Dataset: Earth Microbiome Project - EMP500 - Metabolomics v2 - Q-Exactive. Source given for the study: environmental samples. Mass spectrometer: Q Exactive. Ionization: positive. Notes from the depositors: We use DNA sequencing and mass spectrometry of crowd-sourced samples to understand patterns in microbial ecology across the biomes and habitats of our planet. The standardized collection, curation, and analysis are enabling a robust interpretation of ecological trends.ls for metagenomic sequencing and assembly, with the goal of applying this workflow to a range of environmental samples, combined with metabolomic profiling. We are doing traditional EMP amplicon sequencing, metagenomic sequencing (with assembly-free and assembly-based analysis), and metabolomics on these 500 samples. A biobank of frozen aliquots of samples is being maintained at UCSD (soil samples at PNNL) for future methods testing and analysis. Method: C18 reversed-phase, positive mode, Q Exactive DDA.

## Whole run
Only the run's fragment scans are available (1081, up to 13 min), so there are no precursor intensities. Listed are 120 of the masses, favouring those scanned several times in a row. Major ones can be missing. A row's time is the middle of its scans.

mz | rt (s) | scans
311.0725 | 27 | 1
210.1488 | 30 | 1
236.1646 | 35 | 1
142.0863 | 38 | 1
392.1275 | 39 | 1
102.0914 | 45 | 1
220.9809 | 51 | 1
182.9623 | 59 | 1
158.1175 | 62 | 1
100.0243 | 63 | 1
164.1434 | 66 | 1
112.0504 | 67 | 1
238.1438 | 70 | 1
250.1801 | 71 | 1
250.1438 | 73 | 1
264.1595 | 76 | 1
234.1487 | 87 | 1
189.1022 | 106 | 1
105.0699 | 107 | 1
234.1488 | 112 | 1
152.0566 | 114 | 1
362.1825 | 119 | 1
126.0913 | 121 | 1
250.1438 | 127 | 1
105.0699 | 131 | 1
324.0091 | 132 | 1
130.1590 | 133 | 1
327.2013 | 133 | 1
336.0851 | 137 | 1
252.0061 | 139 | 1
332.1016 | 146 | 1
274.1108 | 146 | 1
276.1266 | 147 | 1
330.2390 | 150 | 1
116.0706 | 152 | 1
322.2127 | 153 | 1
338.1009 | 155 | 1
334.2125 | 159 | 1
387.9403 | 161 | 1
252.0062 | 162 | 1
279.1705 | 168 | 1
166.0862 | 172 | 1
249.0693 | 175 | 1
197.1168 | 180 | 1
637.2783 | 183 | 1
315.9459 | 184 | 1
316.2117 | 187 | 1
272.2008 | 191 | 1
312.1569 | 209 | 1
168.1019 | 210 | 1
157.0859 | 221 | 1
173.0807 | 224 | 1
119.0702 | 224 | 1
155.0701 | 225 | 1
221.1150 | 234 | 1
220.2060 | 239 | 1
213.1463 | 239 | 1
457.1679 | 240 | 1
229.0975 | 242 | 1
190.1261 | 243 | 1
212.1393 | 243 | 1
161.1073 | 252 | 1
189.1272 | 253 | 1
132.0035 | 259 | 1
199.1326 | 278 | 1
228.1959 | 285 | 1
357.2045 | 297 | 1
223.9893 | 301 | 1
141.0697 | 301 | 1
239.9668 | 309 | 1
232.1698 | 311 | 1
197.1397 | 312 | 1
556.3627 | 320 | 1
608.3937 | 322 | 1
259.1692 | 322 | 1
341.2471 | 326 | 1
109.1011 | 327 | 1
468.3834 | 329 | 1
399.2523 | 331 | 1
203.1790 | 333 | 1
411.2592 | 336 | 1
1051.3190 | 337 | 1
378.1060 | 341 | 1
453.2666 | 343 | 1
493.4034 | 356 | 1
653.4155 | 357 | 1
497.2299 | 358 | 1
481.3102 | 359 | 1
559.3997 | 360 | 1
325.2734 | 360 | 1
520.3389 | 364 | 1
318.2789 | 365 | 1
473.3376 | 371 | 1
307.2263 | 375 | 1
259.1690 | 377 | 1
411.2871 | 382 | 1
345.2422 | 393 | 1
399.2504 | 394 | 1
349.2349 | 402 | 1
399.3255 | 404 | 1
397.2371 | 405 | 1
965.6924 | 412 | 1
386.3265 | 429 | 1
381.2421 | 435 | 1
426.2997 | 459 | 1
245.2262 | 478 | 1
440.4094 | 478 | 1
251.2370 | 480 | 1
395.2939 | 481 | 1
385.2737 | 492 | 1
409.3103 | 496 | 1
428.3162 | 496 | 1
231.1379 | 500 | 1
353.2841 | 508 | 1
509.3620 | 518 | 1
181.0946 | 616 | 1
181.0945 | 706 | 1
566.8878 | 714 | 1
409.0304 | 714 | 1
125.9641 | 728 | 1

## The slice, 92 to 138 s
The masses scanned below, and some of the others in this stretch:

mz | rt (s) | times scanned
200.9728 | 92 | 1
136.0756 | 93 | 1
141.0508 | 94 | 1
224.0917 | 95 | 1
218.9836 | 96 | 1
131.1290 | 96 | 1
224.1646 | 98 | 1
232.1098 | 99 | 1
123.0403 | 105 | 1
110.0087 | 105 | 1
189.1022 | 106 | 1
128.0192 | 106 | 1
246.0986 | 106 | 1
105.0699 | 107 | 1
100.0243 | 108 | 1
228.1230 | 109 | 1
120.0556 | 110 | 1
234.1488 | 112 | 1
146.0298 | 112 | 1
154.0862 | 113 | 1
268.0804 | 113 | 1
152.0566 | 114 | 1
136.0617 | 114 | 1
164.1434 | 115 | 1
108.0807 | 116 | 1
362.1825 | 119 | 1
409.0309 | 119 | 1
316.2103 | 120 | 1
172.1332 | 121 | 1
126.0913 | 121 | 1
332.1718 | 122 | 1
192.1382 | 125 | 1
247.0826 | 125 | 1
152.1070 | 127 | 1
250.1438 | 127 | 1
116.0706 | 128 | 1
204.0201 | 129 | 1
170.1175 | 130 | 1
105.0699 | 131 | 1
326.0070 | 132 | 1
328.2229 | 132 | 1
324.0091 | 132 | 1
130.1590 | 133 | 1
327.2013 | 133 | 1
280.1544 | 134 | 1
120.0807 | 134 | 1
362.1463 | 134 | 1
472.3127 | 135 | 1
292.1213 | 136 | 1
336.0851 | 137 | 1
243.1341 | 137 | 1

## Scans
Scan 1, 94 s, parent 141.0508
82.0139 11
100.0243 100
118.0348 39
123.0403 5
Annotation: Reads as magnesium adduct ion (MgC4H9N2O2+).

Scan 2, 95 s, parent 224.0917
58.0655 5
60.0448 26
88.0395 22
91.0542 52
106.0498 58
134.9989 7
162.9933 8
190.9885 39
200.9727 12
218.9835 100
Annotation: Ion C11H14NO4+, likely [M+H]+ of C11H13NO4; structure open. Likely class: Carboxylic acids and derivatives.
Peak formulas, by exact mass: 106.0498 C3H8NO3+ | 91.0542 C7H7+ | 88.0395 C3H6NO2+ | 60.0448 C2H6NO+ | 58.0655 C3H8N+
Ranked candidates for C11H13NO4 [M+H]+: phenylacetylserine, O=C(Cc1ccccc1)NC(CO)C(=O)O (13%) | other (87%)

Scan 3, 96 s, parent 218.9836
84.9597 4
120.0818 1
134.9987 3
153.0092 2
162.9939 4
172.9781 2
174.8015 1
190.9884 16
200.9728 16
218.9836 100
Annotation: Tentative composition C7H4N2NaO3S+. This spectrum alone may not be enough to confirm it.
Peak formulas, by exact mass: 218.9836 C7H4N2NaO3S+ (precursor) | 190.9884 C6H4N2NaO2S+ (CO lost) | 162.9939 C5H4N2NaOS+ (C2O2 lost) | 134.9987 C4H4N2NaS+ (C3O3 lost)

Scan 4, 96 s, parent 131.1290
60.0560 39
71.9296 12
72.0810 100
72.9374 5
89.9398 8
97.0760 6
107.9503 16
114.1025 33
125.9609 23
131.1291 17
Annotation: Tentative composition C5H15N4+. This ion alone may not settle the call.
Peak formulas, by exact mass: 131.1291 C5H15N4+ (precursor) | 114.1025 C5H12N3+ (NH3 lost) | 72.0810 C4H10N+ (CH5N3 lost)

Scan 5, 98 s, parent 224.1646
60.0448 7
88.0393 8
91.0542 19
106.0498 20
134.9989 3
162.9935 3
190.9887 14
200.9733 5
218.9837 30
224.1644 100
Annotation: Tentative composition C13H22NO2+. This ion alone may not settle the call.

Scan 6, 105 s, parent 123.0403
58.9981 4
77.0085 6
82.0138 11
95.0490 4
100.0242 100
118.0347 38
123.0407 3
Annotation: Reads as magnesium adduct ion (MgC4H7N2O+).

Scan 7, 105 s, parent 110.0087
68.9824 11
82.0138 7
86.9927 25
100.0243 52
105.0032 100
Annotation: Reads as magnesium adduct ion (MgC3H4NO2+).

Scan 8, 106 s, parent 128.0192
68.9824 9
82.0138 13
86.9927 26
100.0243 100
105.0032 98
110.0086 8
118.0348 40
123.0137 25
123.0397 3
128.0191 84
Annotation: Reads as magnesium adduct ion (MgC3H6NO3+).

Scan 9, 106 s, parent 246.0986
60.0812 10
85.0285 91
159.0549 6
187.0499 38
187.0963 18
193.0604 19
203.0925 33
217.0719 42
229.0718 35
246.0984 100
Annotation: [M+H]+ of C11H11N5O2; a weak lead is N=C1NC(=O)C(=C2CCNC(=O)c3[nH]ccc32)N1 or something close to it.
Peak formulas, by exact mass: 246.0984 C11H12N5O2+ (precursor) | 229.0718 C11H9N4O2+ (NH3 lost) | 217.0719 C10H9N4O2+ (CH3N lost) | 203.0925 C10H11N4O+ (HNCO lost) | 187.0499 C10H7N2O2+ (CH5N3 lost) | 159.0549 C9H7N2O+ (C2H5N3O lost) | 85.0285 C4H5O2+
Ranked candidates for C11H11N5O2 [M+H]+: N=C1NC(=O)C(=C2CCNC(=O)c3[nH]ccc32)N1 (48%) | NC1=NC(=C2CNC(=O)c3[nH]ccc3C2)C(=O)N1 (6%) | other (46%)

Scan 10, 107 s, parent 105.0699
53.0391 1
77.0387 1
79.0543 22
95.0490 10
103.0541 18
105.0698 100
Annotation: Ion formula C8H9+; adduct and structure open.

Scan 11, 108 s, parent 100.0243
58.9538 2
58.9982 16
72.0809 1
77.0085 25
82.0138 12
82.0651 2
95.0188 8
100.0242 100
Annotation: Reads as magnesium adduct ion (MgC2H6NO2+).

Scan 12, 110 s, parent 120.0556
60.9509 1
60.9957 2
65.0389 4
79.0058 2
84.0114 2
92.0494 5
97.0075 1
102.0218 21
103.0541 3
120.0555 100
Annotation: Tentatively Benzotriazole, c1ccc2n[nH]nc2c1 (C6H5N3, [M+H]+).
Peak formulas, by exact mass: 120.0555 C6H6N3+ (precursor) | 65.0389 C5H5+ (CHN3 lost)
Ranked candidates for C6H5N3 [M+H]+: Benzotriazole, c1ccc2n[nH]nc2c1 (67%) | other (33%)

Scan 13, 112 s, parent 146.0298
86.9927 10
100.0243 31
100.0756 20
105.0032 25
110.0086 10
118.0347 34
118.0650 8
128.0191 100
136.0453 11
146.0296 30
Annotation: Reads as magnesium adduct ion (MgC3H8NO4+).

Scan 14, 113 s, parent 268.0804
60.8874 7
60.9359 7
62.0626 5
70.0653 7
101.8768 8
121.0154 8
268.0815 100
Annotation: Tentative composition C11H11N5NaO2+. This ion alone may not settle the call.

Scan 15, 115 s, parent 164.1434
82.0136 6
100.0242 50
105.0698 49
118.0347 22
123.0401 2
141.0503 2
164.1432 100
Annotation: Ion formula C11H18N+; adduct and structure open.

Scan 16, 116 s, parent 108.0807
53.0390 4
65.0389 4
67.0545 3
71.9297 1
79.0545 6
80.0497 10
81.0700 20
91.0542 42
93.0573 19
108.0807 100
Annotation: Ion formula C7H10N+; adduct and structure open.
Peak formulas, by exact mass: 108.0807 C7H10N+ (precursor) | 93.0573 C6H7N+• | 91.0542 C7H7+ (NH3 lost) | 81.0700 C6H9+ (HCN lost) | 80.0497 C5H6N+ (C2H4 lost) | 79.0545 C6H7+ (CH3N lost) | 67.0545 C5H7+ (C2H3N lost) | 65.0389 C5H5+ (C2H5N lost) | 53.0390 C4H5+ (C3H5N lost)

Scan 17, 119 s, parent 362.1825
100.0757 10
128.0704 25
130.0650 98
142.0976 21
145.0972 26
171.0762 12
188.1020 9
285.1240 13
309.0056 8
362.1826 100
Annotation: Ion C17H24N5O4+, likely [M+H]+ of C17H23N5O4; structure open. Likely class: Carboxylic acids and derivatives.
Peak formulas, by exact mass: 362.1826 C17H24N5O4+ (precursor) | 285.1240 C16H17N2O3+ (CH7N3O lost) | 188.1020 C7H14N3O3+ | 171.0762 C7H11N2O3+ | 145.0972 C6H13N2O2+ | 142.0976 C6H12N3O+ | 130.0650 C9H8N+ | 128.0704 C6H10NO2+ | 100.0757 C5H10NO+

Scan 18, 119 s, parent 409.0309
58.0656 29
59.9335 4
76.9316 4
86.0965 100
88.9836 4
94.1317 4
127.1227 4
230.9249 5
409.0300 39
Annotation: Formula candidates: C11H15N4O9P2+, score 0.68; C18H19BrClN2O2+, score 0.17. The first would be C11H14N4O9P2 as [M+H]+. Under C11H15N4O9P2+: fragments: 86.0965 C5H12N+, 58.0656 C3H8N+. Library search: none.

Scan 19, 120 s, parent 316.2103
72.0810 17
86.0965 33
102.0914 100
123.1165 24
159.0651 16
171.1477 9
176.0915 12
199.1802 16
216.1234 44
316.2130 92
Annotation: Tentative composition C16H30NO5+. This scan alone may not settle the call.
Peak formulas, by exact mass: 316.2130 C16H30NO5+ (precursor) | 216.1234 C10H18NO4+ | 176.0915 C7H14NO4+ | 159.0651 C7H11O4+ | 123.1165 C9H15+ | 102.0914 C5H12NO+ | 86.0965 C5H12N+ | 72.0810 C4H10N+

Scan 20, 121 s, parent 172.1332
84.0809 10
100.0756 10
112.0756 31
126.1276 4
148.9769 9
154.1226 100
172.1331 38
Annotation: Ion C9H18NO2+, likely [M+H]+ of C9H17NO2; structure open.
Peak formulas, by exact mass: 172.1331 C9H18NO2+ (precursor) | 154.1226 C9H16NO+ (H2O lost) | 112.0756 C6H10NO+ (C3H8O lost) | 100.0756 C5H10NO+ (C4H8O lost) | 84.0809 C5H10N+ (C4H8O2 lost)

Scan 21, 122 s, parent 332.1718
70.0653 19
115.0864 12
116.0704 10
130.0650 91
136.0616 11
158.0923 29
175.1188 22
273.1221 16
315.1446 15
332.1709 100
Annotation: Ion C16H22N5O3+, likely [M+H]+ of C16H21N5O3; structure open. Likely class: Carboxylic acids and derivatives.
Peak formulas, by exact mass: 332.1709 C16H22N5O3+ (precursor) | 315.1446 C16H19N4O3+ (NH3 lost) | 273.1221 C13H15N5O2+• | 175.1188 C6H15N4O2+ | 158.0923 C6H12N3O2+ | 136.0616 C5H6N5+ | 130.0650 C9H8N+ | 116.0704 C5H10NO2+ | 115.0864 C5H11N2O+ | 70.0653 C4H8N+
Ranked candidates for C16H21N5O3 [M+H]+: N=C(N)NCCCC(NC(=O)Cc1c[nH]c2ccccc12)C(=O)O (in silico) (22%) | other (78%)

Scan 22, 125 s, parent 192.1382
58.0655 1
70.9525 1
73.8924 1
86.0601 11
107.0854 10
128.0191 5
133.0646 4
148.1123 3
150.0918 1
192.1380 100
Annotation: Ion C12H18NO+, likely [M+H]+ of C12H17NO; structure open.
Peak formulas, by exact mass: 192.1380 C12H18NO+ (precursor) | 150.0918 C9H12NO+ (C3H6 lost) | 148.1123 C10H14N+ (C2H4O lost) | 133.0646 C9H9O+ (C3H9N lost) | 107.0854 C8H11+ (C4H7NO lost) | 86.0601 C4H8NO+ | 58.0655 C3H8N+
Ranked candidates for C12H17NO [M+H]+: Phendimetrazine, CC1C(c2ccccc2)OCCN1C (16%) | other (84%)

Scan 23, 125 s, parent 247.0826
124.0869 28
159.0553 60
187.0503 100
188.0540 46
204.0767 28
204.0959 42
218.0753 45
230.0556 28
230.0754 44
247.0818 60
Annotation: Ion C11H11N4O3+, likely [M+H]+ of C11H10N4O3; structure open.
Peak formulas, by exact mass: 247.0818 C11H11N4O3+ (precursor) | 230.0556 C11H8N3O3+ (NH3 lost) | 204.0767 C10H10N3O2+ (HNCO lost) | 187.0503 C10H7N2O2+ (CH4N2O lost) | 159.0553 C9H7N2O+ (C2H4N2O2 lost)
Ranked candidates for C11H10N4O3 [M+H]+: Cc1ccccc1NN=C1C(=O)NC(=O)N=C1O (10%) | OC1=NC(=C2CCN=C(O)c3[nH]ccc32)C(O)=N1 (8%) | other (82%)

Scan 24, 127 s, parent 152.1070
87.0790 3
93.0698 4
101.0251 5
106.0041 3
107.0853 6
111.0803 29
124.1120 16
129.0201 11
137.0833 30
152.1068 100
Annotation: Ion formula C9H14NO+; adduct and structure open.
Peak formulas, by exact mass: 152.1068 C9H14NO+ (precursor) | 137.0833 C8H11NO+• | 124.1120 C8H14N+ (CO lost) | 111.0803 C7H11O+ (C2H3N lost) | 107.0853 C8H11+ (CH3NO lost) | 93.0698 C7H9+ (C2H5NO lost)

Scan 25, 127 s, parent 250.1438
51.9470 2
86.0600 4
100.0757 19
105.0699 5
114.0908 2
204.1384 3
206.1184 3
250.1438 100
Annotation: Ion formula C14H20NO3+; adduct and structure open.
Peak formulas, by exact mass: 250.1438 C14H20NO3+ (precursor) | 206.1184 C12H16NO2+ (C2H4O lost) | 204.1384 C13H18NO+ (CH2O2 lost) | 114.0908 C6H12NO+ | 105.0699 C8H9+ | 100.0757 C5H10NO+ | 86.0600 C4H8NO+

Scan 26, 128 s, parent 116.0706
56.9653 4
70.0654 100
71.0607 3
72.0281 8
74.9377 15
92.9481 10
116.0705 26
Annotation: Ion formula C5H10NO2+; adduct and structure open. Likely class: Carboxylic acids and derivatives. May be an in-source fragment.
Peak formulas, by exact mass: 116.0705 C5H10NO2+ (precursor) | 70.0654 C4H8N+ (CH2O2 lost)

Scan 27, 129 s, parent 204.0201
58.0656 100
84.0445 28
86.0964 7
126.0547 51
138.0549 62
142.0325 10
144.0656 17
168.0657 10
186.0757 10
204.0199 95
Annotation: Small ions: 126.0547 C6H8NO2+. Formula: undetermined. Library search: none.

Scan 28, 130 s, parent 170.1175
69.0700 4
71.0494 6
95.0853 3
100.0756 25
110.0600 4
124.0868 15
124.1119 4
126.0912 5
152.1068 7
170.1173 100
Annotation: Ion formula C9H16NO2+; adduct and structure open.
Peak formulas, by exact mass: 170.1173 C9H16NO2+ (precursor) | 152.1068 C9H14NO+ (H2O lost) | 126.0912 C7H12NO+ (C2H4O lost) | 124.1119 C8H14N+ (CH2O2 lost) | 110.0600 C6H8NO+ (C3H8O lost) | 100.0756 C5H10NO+ (C4H6O lost) | 95.0853 C7H11+ (C2H5NO2 lost) | 71.0494 C4H7O+ (C5H9NO lost) | 69.0700 C5H9+
Ranked candidates for C9H15NO2 [M+H]+: N-BOC-3-Pyrroline, CC(C)(C)OC(=O)N1CC=CC1 (13%) | N-butanoyl-2-methylbut-2-enamide, CC=C(C)C(=O)NC(=O)CCC (11%) | other (76%)

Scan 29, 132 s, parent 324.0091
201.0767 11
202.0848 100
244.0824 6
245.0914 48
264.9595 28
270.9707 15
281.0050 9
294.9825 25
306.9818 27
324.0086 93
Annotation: Ion C11H11BrN5O2+, likely [M+H]+ of C11H10BrN5O2; structure open.
Peak formulas, by exact mass: 324.0086 C11H11BrN5O2+ (precursor) | 306.9818 C11H8BrN4O2+ (NH3 lost) | 294.9825 C10H8BrN4O2+ (CH3N lost) | 270.9707 C7H6BrN5O2+• | 264.9595 C8H4BrN5O+• | 245.0914 C11H11N5O2+• | 244.0824 C11H10N5O2+ (HBr lost) | 202.0848 C10H10N4O+• | 201.0767 C10H9N4O+

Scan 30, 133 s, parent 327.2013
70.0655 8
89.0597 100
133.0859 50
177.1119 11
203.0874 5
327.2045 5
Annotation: heptaethylene glycol, OCCOCCOCCOCCOCCOCCOCCO; C14H30O8, [M+H]+. No standard was run. Likely class: Organooxygen compounds.
Peak formulas, by exact mass: 327.2045 C14H31O8+ (precursor) | 177.1119 C8H17O4+ (*CCOCCOCCOCCO) | 133.0859 C6H13O3+ (*CCOCCOCCO) | 89.0597 C4H9O2+ (*CCOCCO)
Ranked candidates for C14H30O8 [M+H]+: heptaethylene glycol, OCCOCCOCCOCCOCCOCCOCCO (96%) | other (4%)

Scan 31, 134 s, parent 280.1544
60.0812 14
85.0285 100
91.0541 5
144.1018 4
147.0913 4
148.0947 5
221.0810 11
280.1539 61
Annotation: C15H22NO4, seen as [M]+. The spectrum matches Phenylacetyl-carnitine, C[N+](C)(C)CC(CC(=O)O)OC(=O)Cc1ccccc1 (MSI level 2). No standard was run, so an isomer is possible.
Peak formulas, by exact mass: 280.1539 C15H22NO4+ (precursor) | 221.0810 C12H13O4+ (*CC(CC(=O)O)OC(=O)Cc1ccccc1) | 144.1018 C7H14NO2+ | 91.0541 C7H7+ benzyl/tropylium | 85.0285 C4H5O2+ acylcarnitine marker | 60.0812 C3H10N+ protonated trimethylamine

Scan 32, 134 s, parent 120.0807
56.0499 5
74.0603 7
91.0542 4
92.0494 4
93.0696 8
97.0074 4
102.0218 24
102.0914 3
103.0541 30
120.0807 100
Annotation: Ion formula C8H10N+; adduct and structure open. May be an in-source fragment.
Peak formulas, by exact mass: 120.0807 C8H10N+ (precursor) | 103.0541 C8H7+ (NH3 lost) | 93.0696 C7H9+ (HCN lost) | 92.0494 C6H6N+ (C2H4 lost) | 91.0542 C7H7+ (CH3N lost) | 56.0499 C3H6N+ (C5H4 lost)

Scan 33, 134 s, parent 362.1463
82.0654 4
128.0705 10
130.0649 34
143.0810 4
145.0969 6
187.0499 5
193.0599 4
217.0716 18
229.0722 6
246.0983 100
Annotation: Small ions: 145.0969 C6H13N2O2+, 130.0649 C9H8N+, 128.0705 C6H10NO2+. Possible markers: 130.0649 (indole methylene). Formula candidates: C16H20N5O5+, score 0.10. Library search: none.

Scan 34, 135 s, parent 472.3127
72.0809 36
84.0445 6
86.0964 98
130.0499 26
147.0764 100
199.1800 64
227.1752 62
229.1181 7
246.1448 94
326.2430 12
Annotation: Ion C22H42N5O6+, likely [M+H]+ of C22H41N5O6; structure open.
Peak formulas, by exact mass: 326.2430 C17H32N3O3+ | 246.1448 C10H20N3O4+ | 229.1181 C10H17N2O4+ | 227.1752 C12H23N2O2+ | 199.1800 C11H23N2O+ | 147.0764 C5H11N2O3+ | 130.0499 C5H8NO3+ | 86.0964 C5H12N+ | 84.0445 C4H6NO+ | 72.0809 C4H10N+

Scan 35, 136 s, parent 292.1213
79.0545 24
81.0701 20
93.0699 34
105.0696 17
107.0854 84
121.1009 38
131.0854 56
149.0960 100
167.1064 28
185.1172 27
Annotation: A weak lead: FA 10:2;O amide of taurine, C12H21NO5S, [M+H]+.
Peak formulas, by exact mass: 185.1172 C10H17O3+ | 167.1064 C10H15O2+ | 149.0960 C10H13O+ | 131.0854 C10H11+ | 121.1009 C9H13+ | 107.0854 C8H11+ | 105.0696 C8H9+ | 93.0699 C7H9+ | 81.0701 C6H9+ | 79.0545 C6H7+

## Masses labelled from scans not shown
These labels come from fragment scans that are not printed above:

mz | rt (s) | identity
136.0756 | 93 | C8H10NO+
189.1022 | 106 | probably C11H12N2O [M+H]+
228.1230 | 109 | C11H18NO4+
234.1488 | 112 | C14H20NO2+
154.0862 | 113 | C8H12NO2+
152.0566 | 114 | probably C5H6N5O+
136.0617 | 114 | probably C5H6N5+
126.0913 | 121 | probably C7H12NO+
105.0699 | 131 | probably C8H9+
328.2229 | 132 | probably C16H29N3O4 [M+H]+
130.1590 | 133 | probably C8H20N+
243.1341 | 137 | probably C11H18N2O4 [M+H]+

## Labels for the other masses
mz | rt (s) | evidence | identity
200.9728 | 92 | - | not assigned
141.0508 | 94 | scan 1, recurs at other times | probably a magnesium adduct ion (perhaps background, or a peak's tail)
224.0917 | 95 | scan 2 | probably C11H13NO4 [M+H]+
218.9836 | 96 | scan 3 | tentatively C7H4N2NaO3S+
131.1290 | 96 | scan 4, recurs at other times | tentatively C5H15N4+ (perhaps background, or a peak's tail)
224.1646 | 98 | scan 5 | tentatively C13H22NO2+
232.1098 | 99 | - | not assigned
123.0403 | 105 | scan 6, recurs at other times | probably a magnesium adduct ion (perhaps background, or a peak's tail)
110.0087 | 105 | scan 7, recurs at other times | probably a magnesium adduct ion (perhaps background, or a peak's tail)
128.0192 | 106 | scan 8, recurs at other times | probably a magnesium adduct ion (perhaps background, or a peak's tail)
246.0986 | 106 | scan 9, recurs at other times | tentatively N=C1NC(=O)C(=C2CCNC(=O)c3[nH]ccc32)N1 or an isomer, C11H11N5O2 [M+H]+ (perhaps background, or a peak's tail)
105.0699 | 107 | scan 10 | probably C8H9+
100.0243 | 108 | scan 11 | probably a magnesium adduct ion
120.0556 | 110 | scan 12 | tentatively Benzotriazole, C6H5N3 [M+H]+, usually a lab contaminant
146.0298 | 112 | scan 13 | probably a magnesium adduct ion
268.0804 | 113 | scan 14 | tentatively C11H11N5NaO2+
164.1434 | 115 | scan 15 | probably C11H18N+
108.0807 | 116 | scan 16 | C7H10N+
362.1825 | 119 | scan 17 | probably C17H23N5O4 [M+H]+
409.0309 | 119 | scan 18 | not assigned
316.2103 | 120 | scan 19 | tentatively C16H30NO5+
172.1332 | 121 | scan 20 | probably C9H17NO2 [M+H]+
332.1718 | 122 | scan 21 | probably C16H21N5O3 [M+H]+
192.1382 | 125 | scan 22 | probably C12H17NO [M+H]+
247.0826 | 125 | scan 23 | probably C11H10N4O3 [M+H]+
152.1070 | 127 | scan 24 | C9H14NO+
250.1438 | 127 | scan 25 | C14H20NO3+
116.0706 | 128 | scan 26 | C5H10NO2+
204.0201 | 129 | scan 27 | not assigned
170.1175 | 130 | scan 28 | C9H16NO2+
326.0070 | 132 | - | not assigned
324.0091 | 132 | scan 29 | probably C11H10BrN5O2 [M+H]+
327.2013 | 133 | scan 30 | heptaethylene glycol, C14H30O8 [M+H]+, usually a lab contaminant
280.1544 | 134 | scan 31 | putatively Phenylacetyl-carnitine, C15H22NO4 [M]+
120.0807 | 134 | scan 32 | C8H10N+
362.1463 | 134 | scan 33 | not assigned
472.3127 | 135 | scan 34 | probably C22H41N5O6 [M+H]+
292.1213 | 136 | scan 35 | tentatively FA 10:2;O amide of taurine, C12H21NO5S [M+H]+
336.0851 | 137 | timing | probably [M+2Na-H]+ of the molecule that gives 292.1213 (tentatively FA 10:2;O amide of taurine)

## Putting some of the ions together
- At 136 s, 2 masses probably come from one molecule, tentatively FA 10:2;O amide of taurine (C12H21NO5S): 292.1213 [M+H]+ and 336.0851 [M+2Na-H]+.